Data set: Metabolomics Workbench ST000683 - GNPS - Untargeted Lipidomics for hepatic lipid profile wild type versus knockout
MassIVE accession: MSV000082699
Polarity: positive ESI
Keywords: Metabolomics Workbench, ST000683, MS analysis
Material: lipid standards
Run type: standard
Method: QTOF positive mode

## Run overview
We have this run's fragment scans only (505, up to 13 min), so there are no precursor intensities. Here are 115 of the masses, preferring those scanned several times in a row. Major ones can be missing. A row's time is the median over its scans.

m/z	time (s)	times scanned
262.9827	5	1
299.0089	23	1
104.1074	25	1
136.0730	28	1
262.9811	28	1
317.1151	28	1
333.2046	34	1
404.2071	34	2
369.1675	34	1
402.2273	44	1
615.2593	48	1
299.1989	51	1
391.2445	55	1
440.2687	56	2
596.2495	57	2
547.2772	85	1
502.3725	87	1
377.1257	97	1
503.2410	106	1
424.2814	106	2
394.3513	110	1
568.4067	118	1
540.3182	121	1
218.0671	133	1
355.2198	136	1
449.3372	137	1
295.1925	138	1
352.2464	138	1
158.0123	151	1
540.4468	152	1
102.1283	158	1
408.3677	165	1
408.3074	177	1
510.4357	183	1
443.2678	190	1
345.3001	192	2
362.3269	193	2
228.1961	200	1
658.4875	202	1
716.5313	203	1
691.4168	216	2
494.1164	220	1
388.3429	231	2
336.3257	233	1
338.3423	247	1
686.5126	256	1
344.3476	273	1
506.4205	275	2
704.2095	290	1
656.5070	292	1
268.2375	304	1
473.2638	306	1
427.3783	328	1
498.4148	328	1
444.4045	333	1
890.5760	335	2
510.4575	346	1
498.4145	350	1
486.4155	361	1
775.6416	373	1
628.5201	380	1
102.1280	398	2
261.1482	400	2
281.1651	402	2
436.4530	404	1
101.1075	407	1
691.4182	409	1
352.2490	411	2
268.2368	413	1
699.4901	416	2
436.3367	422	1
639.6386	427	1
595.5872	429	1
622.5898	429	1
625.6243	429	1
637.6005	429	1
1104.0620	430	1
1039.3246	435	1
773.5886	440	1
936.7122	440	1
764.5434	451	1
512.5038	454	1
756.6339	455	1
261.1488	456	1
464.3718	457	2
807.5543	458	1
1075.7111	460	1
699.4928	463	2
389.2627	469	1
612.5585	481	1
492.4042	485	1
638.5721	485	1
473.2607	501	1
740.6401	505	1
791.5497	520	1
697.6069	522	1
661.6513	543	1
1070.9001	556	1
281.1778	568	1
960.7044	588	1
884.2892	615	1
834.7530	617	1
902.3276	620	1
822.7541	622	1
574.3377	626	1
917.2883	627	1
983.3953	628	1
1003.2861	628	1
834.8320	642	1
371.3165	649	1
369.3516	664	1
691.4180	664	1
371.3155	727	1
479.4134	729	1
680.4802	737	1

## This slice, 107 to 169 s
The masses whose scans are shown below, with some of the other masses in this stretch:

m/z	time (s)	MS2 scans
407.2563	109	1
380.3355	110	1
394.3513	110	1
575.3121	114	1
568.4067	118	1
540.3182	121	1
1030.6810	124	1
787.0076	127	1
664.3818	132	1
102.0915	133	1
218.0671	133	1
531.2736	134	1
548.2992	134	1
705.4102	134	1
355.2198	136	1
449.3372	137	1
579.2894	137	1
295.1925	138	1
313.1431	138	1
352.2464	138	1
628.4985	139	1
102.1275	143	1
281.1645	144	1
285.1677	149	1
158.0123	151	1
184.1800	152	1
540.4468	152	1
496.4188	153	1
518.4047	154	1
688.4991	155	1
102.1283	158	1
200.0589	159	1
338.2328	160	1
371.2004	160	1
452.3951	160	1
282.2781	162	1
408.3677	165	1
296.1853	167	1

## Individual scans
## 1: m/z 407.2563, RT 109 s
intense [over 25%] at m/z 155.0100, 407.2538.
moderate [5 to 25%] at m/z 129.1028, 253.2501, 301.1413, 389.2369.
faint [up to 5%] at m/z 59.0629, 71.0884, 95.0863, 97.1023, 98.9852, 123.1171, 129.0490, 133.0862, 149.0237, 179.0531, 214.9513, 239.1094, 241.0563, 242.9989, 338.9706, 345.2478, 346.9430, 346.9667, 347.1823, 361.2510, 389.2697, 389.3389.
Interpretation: Fragments with one fitting formula: 123.1171 C9H15+, 97.1023 C7H13+, 95.0863 C7H11+. Formula: undetermined. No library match.

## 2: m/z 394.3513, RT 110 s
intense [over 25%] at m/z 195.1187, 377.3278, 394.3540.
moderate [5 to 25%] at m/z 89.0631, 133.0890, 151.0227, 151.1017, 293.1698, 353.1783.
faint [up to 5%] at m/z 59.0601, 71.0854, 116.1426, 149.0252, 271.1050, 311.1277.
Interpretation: Best ion formula, uncertain: C21H48NO5+. This spectrum alone may not be enough to confirm it.

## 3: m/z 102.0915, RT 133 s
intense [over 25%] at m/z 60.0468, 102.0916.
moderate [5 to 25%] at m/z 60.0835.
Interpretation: Best ion formula, uncertain: C5H12NO+.

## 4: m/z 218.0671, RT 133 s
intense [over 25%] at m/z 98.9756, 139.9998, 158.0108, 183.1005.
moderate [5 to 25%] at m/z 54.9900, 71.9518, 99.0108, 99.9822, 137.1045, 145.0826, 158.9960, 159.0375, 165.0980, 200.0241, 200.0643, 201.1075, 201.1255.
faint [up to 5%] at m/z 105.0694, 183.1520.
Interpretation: Reads as calcium adduct ion (CaC5H17NO4Na+).

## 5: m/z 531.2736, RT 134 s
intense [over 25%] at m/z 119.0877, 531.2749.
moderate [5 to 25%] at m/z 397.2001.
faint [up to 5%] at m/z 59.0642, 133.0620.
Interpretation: Best ion formula, uncertain: C33H39O6+. This ion alone may not settle the call.

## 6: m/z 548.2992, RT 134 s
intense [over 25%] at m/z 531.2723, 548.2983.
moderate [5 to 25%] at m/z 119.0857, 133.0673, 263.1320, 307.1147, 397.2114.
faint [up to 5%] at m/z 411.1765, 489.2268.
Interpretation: Mass differences fit NH3 to 531.2723. C33H42NO6+; most likely C33H38O6 as [M+NH4]+. No structure assigned.

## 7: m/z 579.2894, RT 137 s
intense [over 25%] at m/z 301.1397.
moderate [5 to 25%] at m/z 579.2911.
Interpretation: Best ion formula, uncertain: C32H44NaO8+. A better scan would help confirm this.

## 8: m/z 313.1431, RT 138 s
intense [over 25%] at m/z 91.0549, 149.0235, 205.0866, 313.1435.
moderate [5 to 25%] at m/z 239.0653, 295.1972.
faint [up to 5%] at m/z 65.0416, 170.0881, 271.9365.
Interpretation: [M+H]+ of C19H20O4; a weak lead is Benzyl butyl phthalate, CCCCOC(=O)c1ccccc1C(=O)OCc1ccccc1 or something close to it.

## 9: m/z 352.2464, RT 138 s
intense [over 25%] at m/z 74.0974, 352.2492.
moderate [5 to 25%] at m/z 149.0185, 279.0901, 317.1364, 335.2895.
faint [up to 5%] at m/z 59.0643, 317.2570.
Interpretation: Fragments with one fitting formula: 74.0974 C4H12N+. Candidate ion formulas, none certain: C20H34NO4+, score 0.26. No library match.

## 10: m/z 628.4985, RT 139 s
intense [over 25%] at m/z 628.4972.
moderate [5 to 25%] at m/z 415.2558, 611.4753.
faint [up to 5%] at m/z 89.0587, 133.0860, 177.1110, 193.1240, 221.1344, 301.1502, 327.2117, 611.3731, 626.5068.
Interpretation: Mass differences fit NH3 to 611.4753. [M+NH4]+ of C32H66O10; a weak lead is CCCCCCCCCCCCCCOCCOCCOCCOCCOCCOCCOCCOCCOCCO or something close to it.

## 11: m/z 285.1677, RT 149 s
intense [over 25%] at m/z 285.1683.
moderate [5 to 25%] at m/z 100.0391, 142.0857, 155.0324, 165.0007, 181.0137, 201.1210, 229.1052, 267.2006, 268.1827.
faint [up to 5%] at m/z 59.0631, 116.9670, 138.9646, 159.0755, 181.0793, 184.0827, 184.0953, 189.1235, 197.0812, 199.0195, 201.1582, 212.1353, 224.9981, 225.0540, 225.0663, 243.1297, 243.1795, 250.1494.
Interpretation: Mass differences fit C4H8 to 229.1052. Formula: undetermined. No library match.

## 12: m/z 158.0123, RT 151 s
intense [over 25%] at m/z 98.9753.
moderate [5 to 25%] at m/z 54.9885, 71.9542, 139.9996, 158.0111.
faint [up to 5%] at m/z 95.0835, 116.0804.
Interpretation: Reads as inorganic or metal-containing ion.

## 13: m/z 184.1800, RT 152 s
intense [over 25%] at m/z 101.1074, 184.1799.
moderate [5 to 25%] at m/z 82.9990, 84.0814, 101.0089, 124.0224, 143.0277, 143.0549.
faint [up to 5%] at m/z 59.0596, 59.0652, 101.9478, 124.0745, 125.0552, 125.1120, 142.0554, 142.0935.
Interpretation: Fragments with one fitting formula: 101.1074 C5H13N2+, 84.0814 C5H10N+, 59.0596 C2H7N2+. Often a marker: 84.0814 (lysine or pipecolate immonium); isomers are possible. Formula: undetermined. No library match.

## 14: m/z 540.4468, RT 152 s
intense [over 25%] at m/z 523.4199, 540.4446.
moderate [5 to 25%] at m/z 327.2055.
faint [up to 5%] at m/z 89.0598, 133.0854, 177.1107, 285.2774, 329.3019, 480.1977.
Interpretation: Mass differences fit NH3 to 523.4199. C28H62NO8+; most likely C28H58O8 as [M+NH4]+. No structure assigned.
Structure candidates for C28H58O8 [M+NH4]+, most likely first:
  CCCCCCCCCCCCCCOCCOCCOCCOCCOCCOCCOCCO 0.25
  CCCCCCCCCCCCC(C)OCCOCCOCCOCCOCCOCCOCCO (in silico) 0.06
  other 0.69

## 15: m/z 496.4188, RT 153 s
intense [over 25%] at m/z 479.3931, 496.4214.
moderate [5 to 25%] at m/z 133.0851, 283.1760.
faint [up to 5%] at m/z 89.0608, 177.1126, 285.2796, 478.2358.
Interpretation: Mass differences fit NH3 to 479.3931. [M+NH4]+ of C26H54O7; a weak lead is 3,6,9,12,15,18-Hexaoxadotriacontan-1-ol, CCCCCCCCCCCCCCOCCOCCOCCOCCOCCOCCO or something close to it.

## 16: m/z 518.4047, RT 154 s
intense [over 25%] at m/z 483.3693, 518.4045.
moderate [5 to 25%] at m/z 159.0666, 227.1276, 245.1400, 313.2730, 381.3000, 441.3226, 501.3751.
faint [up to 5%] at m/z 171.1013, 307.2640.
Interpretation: Mass differences fit H2O + NH3 to 483.3693. Best ion formula, uncertain: C28H56NO7+.

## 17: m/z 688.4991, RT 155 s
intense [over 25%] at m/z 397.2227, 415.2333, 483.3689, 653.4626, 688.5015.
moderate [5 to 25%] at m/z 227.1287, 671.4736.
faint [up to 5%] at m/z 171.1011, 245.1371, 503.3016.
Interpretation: Mass differences fit NH3 to 671.4736, H2O + NH3 to 653.4626. Best ion formula, uncertain: C37H70NO10+.

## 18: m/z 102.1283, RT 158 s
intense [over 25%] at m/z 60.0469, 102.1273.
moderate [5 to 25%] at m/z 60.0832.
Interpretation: Best ion formula, uncertain: C6H16N+.

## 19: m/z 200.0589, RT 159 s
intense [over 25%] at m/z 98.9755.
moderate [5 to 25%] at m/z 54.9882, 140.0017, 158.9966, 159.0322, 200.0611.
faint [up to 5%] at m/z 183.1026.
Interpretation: Reads as calcium adduct ion (CaC7H14NO3+).

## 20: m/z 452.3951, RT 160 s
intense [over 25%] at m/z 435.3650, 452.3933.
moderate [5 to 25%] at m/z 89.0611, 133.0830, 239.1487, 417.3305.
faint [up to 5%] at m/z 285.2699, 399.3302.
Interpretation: [M+NH4]+ of C24H50O6; a weak lead is CCCCCCCCCCCCCCOCCOCCOCCOCCOCCO or something close to it. A better scan would help confirm this.

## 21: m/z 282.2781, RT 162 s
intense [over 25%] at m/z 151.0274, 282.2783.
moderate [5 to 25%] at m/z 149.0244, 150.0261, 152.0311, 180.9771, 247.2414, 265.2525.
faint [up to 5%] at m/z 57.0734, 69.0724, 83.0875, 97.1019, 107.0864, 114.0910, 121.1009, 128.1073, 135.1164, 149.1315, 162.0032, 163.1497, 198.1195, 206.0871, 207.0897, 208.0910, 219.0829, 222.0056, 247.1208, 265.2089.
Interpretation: Mass differences fit NH3 to 265.2525, H2O + NH3 to 247.2414. Best ion formula, uncertain: C18H36NO+.

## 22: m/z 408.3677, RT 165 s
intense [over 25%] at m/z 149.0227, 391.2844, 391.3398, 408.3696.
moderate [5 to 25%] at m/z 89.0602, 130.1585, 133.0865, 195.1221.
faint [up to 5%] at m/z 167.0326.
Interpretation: Mass differences fit NH3 to 391.3398. [M+NH4]+ of C22H46O5; a weak lead is 2-[2-[2-(2-tetradecoxyethoxy)ethoxy]ethoxy]ethanol, CCCCCCCCCCCCCCOCCOCCOCCOCCO or something close to it.

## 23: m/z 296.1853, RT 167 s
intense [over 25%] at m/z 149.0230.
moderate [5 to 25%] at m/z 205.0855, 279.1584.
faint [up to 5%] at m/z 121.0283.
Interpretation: Mass differences fit NH3 to 279.1584. [M+NH4]+ of C16H22O4; probably Dibutyl phthalate, CCCCOC(=O)c1ccccc1C(=O)OCCCC or a near isomer.
Structure candidates for C16H22O4 [M+NH4]+, most likely first:
  Dibutyl phthalate, CCCCOC(=O)c1ccccc1C(=O)OCCCC 0.45
  Diisobutyl phthalate, CC(C)COC(=O)c1ccccc1C(=O)OCC(C)C 0.03
  other 0.52

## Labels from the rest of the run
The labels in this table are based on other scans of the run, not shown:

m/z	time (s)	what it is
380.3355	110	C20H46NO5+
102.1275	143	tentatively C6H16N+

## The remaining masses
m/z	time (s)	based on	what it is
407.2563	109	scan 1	not assigned
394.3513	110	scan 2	tentatively C21H48NO5+
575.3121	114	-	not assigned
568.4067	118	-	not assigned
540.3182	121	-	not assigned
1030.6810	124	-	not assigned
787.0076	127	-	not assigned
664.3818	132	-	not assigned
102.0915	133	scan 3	tentatively C5H12NO+
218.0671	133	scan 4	probably a calcium adduct ion
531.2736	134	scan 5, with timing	probably [M+H]+ of the molecule that gives 548.2992 (C33H38O6)
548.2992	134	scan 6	probably C33H38O6 [M+NH4]+
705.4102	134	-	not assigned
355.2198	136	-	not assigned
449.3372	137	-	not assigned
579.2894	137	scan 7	tentatively C32H44NaO8+
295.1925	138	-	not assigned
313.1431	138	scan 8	tentatively Benzyl butyl phthalate or an isomer, C19H20O4 [M+H]+, usually a lab contaminant
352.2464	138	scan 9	not assigned
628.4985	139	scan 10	tentatively CCCCCCCCCCCCCCOCCOCCOCCOCCOCCOCCOCCOCCOCCO or an isomer, C32H66O10 [M+NH4]+, usually a lab contaminant
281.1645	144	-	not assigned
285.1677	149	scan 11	not assigned
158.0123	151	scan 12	probably an inorganic or metal-containing ion
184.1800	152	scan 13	not assigned
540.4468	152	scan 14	probably C28H58O8 [M+NH4]+
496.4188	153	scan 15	tentatively 3,6,9,12,15,18-Hexaoxadotriacontan-1-ol or an isomer, C26H54O7 [M+NH4]+, usually a lab contaminant
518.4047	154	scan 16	tentatively C28H56NO7+
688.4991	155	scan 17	tentatively C37H70NO10+
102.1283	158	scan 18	tentatively C6H16N+
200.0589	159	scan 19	probably a calcium adduct ion
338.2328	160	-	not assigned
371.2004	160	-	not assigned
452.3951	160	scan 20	tentatively CCCCCCCCCCCCCCOCCOCCOCCOCCOCCO or an isomer, C24H50O6 [M+NH4]+, usually a lab contaminant
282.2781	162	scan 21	tentatively C18H36NO+
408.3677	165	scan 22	tentatively 2-[2-[2-(2-tetradecoxyethoxy)ethoxy]ethoxy]ethanol or an isomer, C22H46O5 [M+NH4]+, usually a lab contaminant
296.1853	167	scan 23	likely Dibutyl phthalate or an isomer, C16H22O4 [M+NH4]+, usually a lab contaminant

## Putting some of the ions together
- At 134 s, 2 masses probably come from one molecule, C33H38O6: 548.2992 [M+NH4]+ and 531.2736 [M+H]+.